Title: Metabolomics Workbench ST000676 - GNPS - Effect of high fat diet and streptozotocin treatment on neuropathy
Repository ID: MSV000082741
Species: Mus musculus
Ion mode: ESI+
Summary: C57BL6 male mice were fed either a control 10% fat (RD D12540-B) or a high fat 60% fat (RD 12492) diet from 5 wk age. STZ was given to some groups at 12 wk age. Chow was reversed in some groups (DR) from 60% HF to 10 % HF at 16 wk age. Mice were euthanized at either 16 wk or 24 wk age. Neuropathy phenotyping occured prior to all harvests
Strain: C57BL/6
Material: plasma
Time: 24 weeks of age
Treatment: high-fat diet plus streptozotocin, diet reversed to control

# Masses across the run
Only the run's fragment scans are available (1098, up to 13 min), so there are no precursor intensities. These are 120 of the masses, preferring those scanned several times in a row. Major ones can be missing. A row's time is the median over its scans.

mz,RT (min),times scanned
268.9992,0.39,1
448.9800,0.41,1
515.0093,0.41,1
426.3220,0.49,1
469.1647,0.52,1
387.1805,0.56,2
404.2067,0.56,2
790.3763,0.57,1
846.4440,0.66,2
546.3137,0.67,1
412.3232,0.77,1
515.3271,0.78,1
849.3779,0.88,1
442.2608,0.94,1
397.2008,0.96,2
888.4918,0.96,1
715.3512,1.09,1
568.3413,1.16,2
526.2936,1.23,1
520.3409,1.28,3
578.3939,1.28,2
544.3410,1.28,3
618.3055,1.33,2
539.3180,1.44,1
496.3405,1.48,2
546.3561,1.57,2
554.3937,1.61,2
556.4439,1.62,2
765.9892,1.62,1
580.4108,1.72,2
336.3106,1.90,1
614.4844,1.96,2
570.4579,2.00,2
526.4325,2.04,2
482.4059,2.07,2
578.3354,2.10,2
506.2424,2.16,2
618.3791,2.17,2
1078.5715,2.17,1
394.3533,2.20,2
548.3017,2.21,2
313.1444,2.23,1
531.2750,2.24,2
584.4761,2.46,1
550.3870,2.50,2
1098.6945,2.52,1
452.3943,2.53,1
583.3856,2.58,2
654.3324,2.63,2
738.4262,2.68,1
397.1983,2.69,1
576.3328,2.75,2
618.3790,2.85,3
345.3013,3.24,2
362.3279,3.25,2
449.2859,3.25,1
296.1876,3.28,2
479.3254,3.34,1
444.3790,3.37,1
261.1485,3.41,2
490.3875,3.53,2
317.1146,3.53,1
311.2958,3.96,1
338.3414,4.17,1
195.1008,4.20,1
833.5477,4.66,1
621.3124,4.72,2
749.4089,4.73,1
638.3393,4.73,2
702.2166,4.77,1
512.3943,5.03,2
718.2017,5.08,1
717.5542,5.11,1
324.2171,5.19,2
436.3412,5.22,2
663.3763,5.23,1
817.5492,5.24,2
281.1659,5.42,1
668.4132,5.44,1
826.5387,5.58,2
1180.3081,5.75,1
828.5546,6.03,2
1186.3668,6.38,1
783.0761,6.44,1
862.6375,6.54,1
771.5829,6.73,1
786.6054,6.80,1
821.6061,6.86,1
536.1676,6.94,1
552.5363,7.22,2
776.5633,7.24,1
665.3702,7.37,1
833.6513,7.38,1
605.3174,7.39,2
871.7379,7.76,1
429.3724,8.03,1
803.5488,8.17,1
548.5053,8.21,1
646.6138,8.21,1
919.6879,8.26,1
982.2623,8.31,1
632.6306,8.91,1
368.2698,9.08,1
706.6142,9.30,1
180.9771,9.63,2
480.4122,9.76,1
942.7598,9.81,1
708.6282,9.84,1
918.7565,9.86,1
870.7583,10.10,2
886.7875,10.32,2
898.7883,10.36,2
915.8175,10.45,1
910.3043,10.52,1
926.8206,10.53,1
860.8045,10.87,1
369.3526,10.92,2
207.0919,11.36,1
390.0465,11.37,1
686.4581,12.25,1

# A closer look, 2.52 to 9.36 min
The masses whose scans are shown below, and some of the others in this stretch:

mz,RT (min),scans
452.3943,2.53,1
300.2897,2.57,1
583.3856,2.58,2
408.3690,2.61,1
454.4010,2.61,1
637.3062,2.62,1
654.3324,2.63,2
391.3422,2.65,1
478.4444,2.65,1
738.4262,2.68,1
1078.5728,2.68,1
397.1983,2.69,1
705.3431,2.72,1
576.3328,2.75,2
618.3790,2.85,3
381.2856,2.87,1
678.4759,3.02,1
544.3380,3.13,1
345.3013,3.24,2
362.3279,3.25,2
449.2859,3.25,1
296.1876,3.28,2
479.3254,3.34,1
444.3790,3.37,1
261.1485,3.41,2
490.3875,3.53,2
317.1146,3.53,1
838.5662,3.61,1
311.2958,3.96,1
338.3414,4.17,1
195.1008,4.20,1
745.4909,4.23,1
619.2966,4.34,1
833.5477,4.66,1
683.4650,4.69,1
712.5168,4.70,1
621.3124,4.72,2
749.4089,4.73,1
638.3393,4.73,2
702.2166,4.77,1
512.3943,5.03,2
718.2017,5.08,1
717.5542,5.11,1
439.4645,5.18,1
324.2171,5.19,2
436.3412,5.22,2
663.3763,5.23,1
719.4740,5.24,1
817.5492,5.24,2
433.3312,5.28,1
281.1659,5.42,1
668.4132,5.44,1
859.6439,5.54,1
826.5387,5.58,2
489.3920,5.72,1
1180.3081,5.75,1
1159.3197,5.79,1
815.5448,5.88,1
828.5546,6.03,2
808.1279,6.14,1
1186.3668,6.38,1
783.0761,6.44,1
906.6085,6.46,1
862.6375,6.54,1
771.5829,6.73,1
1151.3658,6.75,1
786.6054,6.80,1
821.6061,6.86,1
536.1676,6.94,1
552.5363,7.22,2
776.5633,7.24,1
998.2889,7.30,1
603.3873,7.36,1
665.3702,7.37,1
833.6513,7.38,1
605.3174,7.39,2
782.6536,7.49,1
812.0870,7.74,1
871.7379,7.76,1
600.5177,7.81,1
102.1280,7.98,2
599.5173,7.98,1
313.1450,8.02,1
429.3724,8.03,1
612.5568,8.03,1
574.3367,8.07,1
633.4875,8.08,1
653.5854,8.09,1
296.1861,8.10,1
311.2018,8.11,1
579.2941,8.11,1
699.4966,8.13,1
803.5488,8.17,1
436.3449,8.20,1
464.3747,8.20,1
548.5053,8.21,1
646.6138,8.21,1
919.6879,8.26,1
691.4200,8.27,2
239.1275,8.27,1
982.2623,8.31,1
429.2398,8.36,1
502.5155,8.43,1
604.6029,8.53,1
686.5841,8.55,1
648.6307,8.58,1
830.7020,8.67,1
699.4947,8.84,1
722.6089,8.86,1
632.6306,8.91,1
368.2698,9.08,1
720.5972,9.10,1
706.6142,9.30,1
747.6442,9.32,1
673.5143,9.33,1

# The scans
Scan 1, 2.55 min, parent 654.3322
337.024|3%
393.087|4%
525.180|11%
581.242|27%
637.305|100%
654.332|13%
Tentatively CC(C)(C)c1ccc(OP2(=O)OCC3(CO2)COP(=O)(Oc2ccc(C(C)(C)C)cc2C(C)(C)C)OC3)c(C(C)(C)C)c1 (C33H50O8P2, [M+NH4]+). (p = 0.63).
Possible structures for C33H50O8P2 [M+NH4]+ (probability): CC(C)(C)c1ccc(OP2(=O)OCC3(CO2)COP(=O)(Oc2ccc(C(C)(C)C)cc2C(C)(C)C)OC3)c(C(C)(C)C)c1, p=0.63; other, p=0.37

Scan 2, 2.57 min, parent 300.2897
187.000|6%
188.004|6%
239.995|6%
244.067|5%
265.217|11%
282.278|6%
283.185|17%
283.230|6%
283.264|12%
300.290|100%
The ion is C18H38NO2+.

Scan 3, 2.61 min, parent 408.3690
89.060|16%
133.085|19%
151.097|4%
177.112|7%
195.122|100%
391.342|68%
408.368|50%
Tentatively 2-[2-[2-(2-tetradecoxyethoxy)ethoxy]ethoxy]ethanol, CCCCCCCCCCCCCCOCCOCCOCCOCCO or a related isomer (C22H46O5, [M+NH4]+). (p = 0.51) Class: Organooxygen compounds.

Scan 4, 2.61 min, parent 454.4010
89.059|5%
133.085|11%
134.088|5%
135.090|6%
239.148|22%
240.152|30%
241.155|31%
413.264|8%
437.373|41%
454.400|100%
Neutral losses: NH3 to 437.373. Fragments with one fitting formula: 89.059 C4H9O2+.

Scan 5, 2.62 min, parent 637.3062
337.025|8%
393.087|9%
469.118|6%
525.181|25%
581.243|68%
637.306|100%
Comes out with scan 1, and the two masses fit one molecule, C33H50O8P2, as [M+NH4]+ there and [M+H]+ here. That would make the ion C33H51O8P2+.

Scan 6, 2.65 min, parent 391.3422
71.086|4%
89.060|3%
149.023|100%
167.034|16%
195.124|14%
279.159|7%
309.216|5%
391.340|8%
Comes out with scan 3, and together they fit one molecule, C22H46O5, as [M+NH4]+ there and [M+H]+ here. That would make the ion C22H47O5+.

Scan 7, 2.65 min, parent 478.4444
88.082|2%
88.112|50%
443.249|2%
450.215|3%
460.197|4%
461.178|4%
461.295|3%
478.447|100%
Candidate ion formulas, none certain: C34H56N+, score 0.09. Fragments with one fitting formula: 88.112 C5H14N+.

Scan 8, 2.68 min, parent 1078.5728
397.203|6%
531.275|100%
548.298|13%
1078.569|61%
Best ion formula, uncertain: C66H80NO12+. This ion alone may not settle the call. Much of the strong signal is not assigned to this ion.

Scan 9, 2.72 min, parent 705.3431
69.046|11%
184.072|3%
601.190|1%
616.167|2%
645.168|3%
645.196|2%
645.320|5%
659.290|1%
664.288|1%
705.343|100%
Neutral losses: C2H4O2 to 645.320. Fragments with one fitting formula: 69.046 C3H5N2+.

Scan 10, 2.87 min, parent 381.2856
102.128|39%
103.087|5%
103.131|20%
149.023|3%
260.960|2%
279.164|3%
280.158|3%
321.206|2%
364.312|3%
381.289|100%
Fragments with one fitting formula: 103.087 C4H11N2O+, 102.128 C6H16N+.

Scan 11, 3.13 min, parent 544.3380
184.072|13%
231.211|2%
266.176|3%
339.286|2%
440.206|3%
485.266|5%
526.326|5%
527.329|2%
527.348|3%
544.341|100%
Best ion formula, uncertain: C26H52NNaO7P+. (p = 0.56) Class: Glycerophospholipids.

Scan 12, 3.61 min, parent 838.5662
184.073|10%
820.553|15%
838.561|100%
C46H81NO10P+; most likely C46H80NO10P as [M+H]+. No structure assigned. (p = 0.79) Class: Glycerophospholipids.

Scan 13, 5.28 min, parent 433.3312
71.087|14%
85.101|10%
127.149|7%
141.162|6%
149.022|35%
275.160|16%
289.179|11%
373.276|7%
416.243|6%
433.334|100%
C27H45O4+; most likely C27H44O4 as [M+H]+. No structure assigned. (p = 0.95) Class: Benzene and substituted derivatives.

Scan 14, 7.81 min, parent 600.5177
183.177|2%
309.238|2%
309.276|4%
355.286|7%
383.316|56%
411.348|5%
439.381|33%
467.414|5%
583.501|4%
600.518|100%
[M+NH4]+ of TG 32:0, C35H66O6 (rule-based lipid annotation).

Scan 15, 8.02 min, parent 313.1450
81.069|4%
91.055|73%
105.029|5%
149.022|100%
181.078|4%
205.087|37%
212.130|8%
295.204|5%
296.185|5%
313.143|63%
Tentatively Benzyl butyl phthalate, CCCCOC(=O)c1ccccc1C(=O)OCc1ccccc1 or a related isomer (C19H20O4, [M+H]+). The call may need more than this one scan. (p = 0.51)

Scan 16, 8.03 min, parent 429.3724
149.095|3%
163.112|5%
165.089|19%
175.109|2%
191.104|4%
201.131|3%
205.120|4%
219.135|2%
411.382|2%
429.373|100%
Best ion formula, uncertain: C29H49O2+. This scan alone may not settle the call.

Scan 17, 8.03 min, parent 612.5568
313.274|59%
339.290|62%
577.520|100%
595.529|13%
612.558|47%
DG 16:0_18:1, C37H70O5, [M+NH4]+; diacylglycerol by its class-specific fragments.

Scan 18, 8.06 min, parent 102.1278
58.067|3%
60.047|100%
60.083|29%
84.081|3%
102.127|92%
Best ion formula, uncertain: C6H16N+. Much of the strong signal is not assigned to this ion.

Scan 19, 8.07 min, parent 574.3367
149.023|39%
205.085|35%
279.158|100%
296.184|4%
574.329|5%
Likely Dibutyl phthalate, CCCCOC(=O)c1ccccc1C(=O)OCCCC or a close isomer (C16H22O4, [2M+NH4]+). (p = 0.76) Class: Benzene and substituted derivatives. This ion alone may not settle the call.

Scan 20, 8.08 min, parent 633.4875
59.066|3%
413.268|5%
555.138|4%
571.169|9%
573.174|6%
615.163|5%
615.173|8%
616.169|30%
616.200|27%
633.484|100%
Elutes with scan 17, and together they fit one molecule, C37H70O5, as [M+NH4]+ there and [M+K]+ here. The ion is then C37H70KO5+.

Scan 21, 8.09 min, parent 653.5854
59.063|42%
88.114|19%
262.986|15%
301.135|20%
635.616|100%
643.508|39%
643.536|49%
The ion is C39H77N2O5+. This ion alone may not settle the call.

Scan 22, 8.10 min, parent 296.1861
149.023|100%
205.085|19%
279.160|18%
Elutes with scan 19, and the two masses fit one molecule, C16H22O4, as [2M+NH4]+ there and [M+NH4]+ here. Likely Dibutyl phthalate, CCCCOC(=O)c1ccccc1C(=O)OCCCC or a close isomer (C16H22O4, [M+NH4]+). (p = 0.90).
Possible structures for C16H22O4 [M+NH4]+ (probability): Dibutyl phthalate, CCCCOC(=O)c1ccccc1C(=O)OCCCC, p=0.45; Diisobutyl phthalate, CC(C)COC(=O)c1ccccc1C(=O)OCC(C)C, p=0.03; other, p=0.52

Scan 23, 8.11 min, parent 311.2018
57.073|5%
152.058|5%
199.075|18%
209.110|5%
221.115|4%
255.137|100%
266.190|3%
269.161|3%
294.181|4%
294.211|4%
Best ion formula, uncertain: C21H27O2+. (p = 0.70).
Possible structures for C21H26O2 [M+H]+ (probability): CC(C)(C)c1cc(C=C2C=CC=CC2=O)cc(C(C)(C)C)c1O, p=0.06; (3,5-ditert-butyl-4-hydroxyphenyl)-phenylmethanone, CC(C)(C)c1cc(C(=O)c2ccccc2)cc(C(C)(C)C)c1O, p=0.05; CC(C)Cc1cc(C=C2C=CC(=O)C=C2)cc(CC(C)C)c1O, p=0.05; other, p=0.84

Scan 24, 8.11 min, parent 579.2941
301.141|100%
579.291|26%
The ion is C32H44NaO8+. This scan alone may not settle the call. (p = 0.90)

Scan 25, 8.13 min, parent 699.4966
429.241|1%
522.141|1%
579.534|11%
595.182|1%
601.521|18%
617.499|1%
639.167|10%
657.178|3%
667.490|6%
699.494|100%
The ion is C37H73NaO8P+. This scan alone may not settle the call.

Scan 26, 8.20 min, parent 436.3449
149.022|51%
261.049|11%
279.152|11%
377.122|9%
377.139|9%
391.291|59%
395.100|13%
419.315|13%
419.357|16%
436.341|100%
The ion is C26H46NO4+. This scan alone may not settle the call.

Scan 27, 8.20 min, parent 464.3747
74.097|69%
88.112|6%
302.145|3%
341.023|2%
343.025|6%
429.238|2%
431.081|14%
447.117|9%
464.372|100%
Best ion formula, uncertain: C28H50NO4+. (p = 0.76) Class: Steroids and steroid derivatives.

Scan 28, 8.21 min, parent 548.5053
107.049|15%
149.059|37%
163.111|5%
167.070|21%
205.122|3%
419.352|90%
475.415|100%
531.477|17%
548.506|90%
Likely Irganox 1076, CCCCCCCCCCCCCCCCCCOC(=O)CCc1cc(C(C)(C)C)c(O)c(C(C)(C)C)c1 or a close isomer (C35H62O3, [M+NH4]+). (p = 0.77) Class: Fatty Acyls.

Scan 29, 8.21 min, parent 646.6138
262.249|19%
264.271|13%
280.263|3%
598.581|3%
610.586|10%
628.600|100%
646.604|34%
Best ion formula, uncertain: C40H81NNaO3+. This ion alone may not settle the call. (p = 0.59)

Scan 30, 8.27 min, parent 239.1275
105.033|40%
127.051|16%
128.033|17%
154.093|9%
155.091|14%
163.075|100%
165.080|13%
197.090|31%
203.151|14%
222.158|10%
C13H19O4+; most likely C13H18O4 as [M+H]+. No structure assigned. (p = 0.79).
Possible structures for C13H18O4 [M+H]+ (probability): 1-(2-hydroxypropoxy)propan-2-yl benzoate, CC(O)COCC(C)OC(=O)c1ccccc1, p=0.10; other, p=0.90

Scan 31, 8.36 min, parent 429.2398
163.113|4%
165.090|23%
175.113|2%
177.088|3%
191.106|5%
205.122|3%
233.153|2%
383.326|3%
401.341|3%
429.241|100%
Best ion formula, uncertain: C24H38KO4+. This ion alone may not settle the call. (p = 0.64)

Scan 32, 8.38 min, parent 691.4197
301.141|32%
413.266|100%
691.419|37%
The ion is C40H60NaO8+. This scan alone may not settle the call. (p = 0.92)

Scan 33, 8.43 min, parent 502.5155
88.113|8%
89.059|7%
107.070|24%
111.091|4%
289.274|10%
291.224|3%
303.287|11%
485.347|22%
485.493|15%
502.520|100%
Best ion formula, uncertain: C31H68NO3+. (p = 0.62)

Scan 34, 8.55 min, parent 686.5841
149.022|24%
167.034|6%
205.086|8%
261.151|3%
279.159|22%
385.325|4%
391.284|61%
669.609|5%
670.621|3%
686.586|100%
A weak lead: Cer 42:2;O2, C42H81NO3, [M+K]+. This ion alone may not settle the call. (p = 0.68)

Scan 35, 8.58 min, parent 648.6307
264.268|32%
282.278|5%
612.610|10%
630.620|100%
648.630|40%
Comes out with scan 34, and the two masses fit one molecule, C42H81NO3, as [M+K]+ there and [M+H]+ here. ceramide; Cer 18:1;O2/24:1; C42H81NO3; [M+H]+.

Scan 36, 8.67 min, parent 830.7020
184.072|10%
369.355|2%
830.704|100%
Likely the lipid PC O-40:1 (C48H96NO7P, [M+H]+). This scan alone may not settle the call. (p = 0.75)

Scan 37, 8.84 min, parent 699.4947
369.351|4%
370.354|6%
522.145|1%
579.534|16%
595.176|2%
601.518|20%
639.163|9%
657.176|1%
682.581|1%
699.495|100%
C37H73NaO8P+; most likely C37H73O8P as [M+Na]+. No structure assigned. (p = 0.87)

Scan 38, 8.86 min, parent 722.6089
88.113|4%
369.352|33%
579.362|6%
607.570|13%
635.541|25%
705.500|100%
The ion is C47H80NO4+. This scan alone may not settle the call.

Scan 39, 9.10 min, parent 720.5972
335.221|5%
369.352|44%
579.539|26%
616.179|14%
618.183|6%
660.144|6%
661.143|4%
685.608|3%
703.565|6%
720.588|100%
Best ion formula, uncertain: C47H78NO4+. This scan alone may not settle the call. (p = 0.84)

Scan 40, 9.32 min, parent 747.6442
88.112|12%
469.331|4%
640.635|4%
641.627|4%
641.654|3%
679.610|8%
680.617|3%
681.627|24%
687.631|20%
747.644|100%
Best ion formula, uncertain: C49H83N2O3+. This ion alone may not settle the call. (p = 0.80)

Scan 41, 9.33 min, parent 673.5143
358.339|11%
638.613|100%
Likely inorganic or metal-containing ion. (p = 0.80)

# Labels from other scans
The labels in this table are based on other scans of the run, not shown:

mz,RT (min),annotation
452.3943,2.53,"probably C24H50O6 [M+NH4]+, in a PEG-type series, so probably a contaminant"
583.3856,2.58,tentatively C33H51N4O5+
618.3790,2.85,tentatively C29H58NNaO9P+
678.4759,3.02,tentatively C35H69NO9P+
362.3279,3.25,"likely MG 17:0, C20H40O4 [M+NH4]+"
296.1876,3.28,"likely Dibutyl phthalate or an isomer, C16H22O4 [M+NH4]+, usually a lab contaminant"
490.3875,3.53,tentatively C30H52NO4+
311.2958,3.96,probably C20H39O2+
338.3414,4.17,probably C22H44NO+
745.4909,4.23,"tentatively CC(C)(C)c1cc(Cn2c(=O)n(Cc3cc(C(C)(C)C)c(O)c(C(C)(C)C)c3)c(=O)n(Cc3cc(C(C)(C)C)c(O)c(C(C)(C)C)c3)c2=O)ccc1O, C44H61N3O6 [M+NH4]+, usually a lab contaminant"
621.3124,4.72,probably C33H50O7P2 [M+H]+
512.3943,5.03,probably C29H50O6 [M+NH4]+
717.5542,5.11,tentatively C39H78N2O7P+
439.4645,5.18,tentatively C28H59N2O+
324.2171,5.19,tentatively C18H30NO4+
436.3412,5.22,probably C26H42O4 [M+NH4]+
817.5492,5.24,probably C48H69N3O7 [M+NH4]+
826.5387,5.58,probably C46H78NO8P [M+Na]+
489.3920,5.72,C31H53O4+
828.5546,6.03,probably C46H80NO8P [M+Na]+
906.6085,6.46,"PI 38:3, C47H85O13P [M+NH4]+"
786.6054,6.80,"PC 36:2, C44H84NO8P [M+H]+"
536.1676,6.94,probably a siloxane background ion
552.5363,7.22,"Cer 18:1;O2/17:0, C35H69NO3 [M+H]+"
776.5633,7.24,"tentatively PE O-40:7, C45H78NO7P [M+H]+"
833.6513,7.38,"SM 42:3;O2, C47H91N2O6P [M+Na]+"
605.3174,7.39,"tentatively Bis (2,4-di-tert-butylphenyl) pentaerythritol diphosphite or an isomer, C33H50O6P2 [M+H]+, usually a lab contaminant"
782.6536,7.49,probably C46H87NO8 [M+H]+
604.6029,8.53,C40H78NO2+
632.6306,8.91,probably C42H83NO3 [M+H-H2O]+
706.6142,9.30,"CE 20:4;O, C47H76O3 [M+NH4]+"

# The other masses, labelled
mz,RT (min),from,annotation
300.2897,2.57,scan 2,probably C18H38NO2+
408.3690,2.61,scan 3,"tentatively 2-[2-[2-(2-tetradecoxyethoxy)ethoxy]ethoxy]ethanol or an isomer, C22H46O5 [M+NH4]+, usually a lab contaminant"
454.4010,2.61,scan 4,not assigned
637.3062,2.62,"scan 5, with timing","probably [M+H]+ of the molecule that gives 654.3324 (C33H50O8P2), usually a lab contaminant"
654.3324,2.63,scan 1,"tentatively CC(C)(C)c1ccc(OP2(=O)OCC3(CO2)COP(=O)(Oc2ccc(C(C)(C)C)cc2C(C)(C)C)OC3)c(C(C)(C)C)c1, C33H50O8P2 [M+NH4]+, usually a lab contaminant"
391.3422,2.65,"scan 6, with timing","probably [M+H]+ of the molecule that gives 408.3690 (C22H46O5), usually a lab contaminant"
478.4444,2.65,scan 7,not assigned
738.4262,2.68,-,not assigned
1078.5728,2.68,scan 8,tentatively C66H80NO12+ (the spectrum may be mixed)
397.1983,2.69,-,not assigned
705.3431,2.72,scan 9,not assigned
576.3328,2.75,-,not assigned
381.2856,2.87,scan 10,not assigned
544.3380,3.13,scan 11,tentatively C26H52NNaO7P+
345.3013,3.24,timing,probably [M+H]+ of the molecule that gives 362.3279 (likely MG 17:0)
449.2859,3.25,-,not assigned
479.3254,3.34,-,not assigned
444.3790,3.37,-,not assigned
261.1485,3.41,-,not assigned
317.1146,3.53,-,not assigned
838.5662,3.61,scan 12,probably C46H80NO10P [M+H]+
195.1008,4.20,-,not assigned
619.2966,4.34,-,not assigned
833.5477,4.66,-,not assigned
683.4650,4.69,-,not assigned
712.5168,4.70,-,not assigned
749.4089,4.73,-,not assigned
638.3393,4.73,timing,probably [M+NH4]+ of the molecule that gives 621.3124 (C33H50O7P2)
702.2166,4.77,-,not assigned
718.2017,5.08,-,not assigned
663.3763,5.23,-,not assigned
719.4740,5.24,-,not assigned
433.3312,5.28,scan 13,probably C27H44O4 [M+H]+
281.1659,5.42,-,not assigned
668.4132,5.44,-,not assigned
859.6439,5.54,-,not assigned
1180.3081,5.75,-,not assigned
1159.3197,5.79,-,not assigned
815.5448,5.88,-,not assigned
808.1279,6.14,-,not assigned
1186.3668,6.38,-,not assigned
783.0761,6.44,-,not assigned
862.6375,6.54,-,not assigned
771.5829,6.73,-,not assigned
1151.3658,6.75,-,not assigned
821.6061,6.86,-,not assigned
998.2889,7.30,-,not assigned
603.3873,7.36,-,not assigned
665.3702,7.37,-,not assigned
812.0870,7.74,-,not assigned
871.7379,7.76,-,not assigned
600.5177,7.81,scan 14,"TG 32:0, C35H66O6 [M+NH4]+"
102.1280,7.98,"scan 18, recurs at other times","tentatively C6H16N+ (the spectrum may be mixed) (perhaps background, or a peak's tail)"
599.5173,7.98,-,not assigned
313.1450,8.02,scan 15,"tentatively Benzyl butyl phthalate or an isomer, C19H20O4 [M+H]+, usually a lab contaminant"
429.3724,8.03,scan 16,tentatively C29H49O2+
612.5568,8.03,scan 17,"DG 16:0_18:1, C37H70O5 [M+NH4]+"
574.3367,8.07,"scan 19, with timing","probably [2M+NH4]+ of the molecule that gives 296.1861 (likely Dibutyl phthalate or an isomer), usually a lab contaminant"
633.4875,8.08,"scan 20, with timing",probably [M+K]+ of the molecule that gives 612.5568 (DG 16:0_18:1)
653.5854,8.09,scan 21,probably C39H77N2O5+
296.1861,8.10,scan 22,"likely Dibutyl phthalate or an isomer, C16H22O4 [M+NH4]+, usually a lab contaminant"
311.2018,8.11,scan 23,tentatively C21H27O2+
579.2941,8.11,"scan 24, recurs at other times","probably C32H44NaO8+ (perhaps background, or a peak's tail)"
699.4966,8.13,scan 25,probably C37H73NaO8P+
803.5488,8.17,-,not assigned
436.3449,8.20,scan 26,probably C26H46NO4+
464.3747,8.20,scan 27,tentatively C28H50NO4+
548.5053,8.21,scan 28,"likely Irganox 1076 or an isomer, C35H62O3 [M+NH4]+, usually a lab contaminant"
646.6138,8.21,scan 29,tentatively C40H81NNaO3+
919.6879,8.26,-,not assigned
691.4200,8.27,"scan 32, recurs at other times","probably C40H60NaO8+ (perhaps background, or a peak's tail)"
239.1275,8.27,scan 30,probably C13H18O4 [M+H]+
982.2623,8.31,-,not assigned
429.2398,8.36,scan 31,tentatively C24H38KO4+
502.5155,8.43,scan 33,tentatively C31H68NO3+
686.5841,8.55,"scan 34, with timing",probably [M+K]+ of the molecule that gives 648.6307 (Cer 18:1;O2/24:1)
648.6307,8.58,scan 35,"Cer 18:1;O2/24:1, C42H81NO3 [M+H]+"
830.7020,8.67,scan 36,"likely PC O-40:1, C48H96NO7P [M+H]+"
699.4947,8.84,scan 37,probably C37H73O8P [M+Na]+
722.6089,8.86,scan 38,probably C47H80NO4+
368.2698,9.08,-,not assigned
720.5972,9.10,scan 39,tentatively C47H78NO4+
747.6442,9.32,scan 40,tentatively C49H83N2O3+
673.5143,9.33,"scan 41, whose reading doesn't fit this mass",not assigned

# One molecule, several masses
- At 2.61 min, 2 masses probably come from one molecule, tentatively 2-[2-[2-(2-tetradecoxyethoxy)ethoxy]ethoxy]ethanol or an isomer (C22H46O5), usually a lab contaminant: 408.3690 [M+NH4]+ and 391.3422 [M+H]+.
- At 2.63 min, 2 masses probably come from one molecule, tentatively CC(C)(C)c1ccc(OP2(=O)OCC3(CO2)COP(=O)(Oc2ccc(C(C)(C)C)cc2C(C)(C)C)OC3)c(C(C)(C)C)c1 (C33H50O8P2), usually a lab contaminant: 654.3324 [M+NH4]+ and 637.3062 [M+H]+.
- At 3.25 min, 2 masses probably come from one molecule, likely MG 17:0 (C20H40O4): 362.3279 [M+NH4]+ and 345.3013 [M+H]+.
- At 4.72 min, 2 masses probably come from one molecule, C33H50O7P2: 621.3124 [M+H]+ and 638.3393 [M+NH4]+.
- At 8.03 min, 2 masses probably come from one molecule, DG 16:0_18:1 (C37H70O5): 612.5568 [M+NH4]+ and 633.4875 [M+K]+.
- At 8.10 min, 2 masses probably come from one molecule, likely Dibutyl phthalate or an isomer (C16H22O4), usually a lab contaminant: 296.1861 [M+NH4]+ and 574.3367 [2M+NH4]+.
- At 8.58 min, 2 masses probably come from one molecule, Cer 18:1;O2/24:1 (C42H81NO3): 648.6307 [M+H]+ and 686.5841 [M+K]+.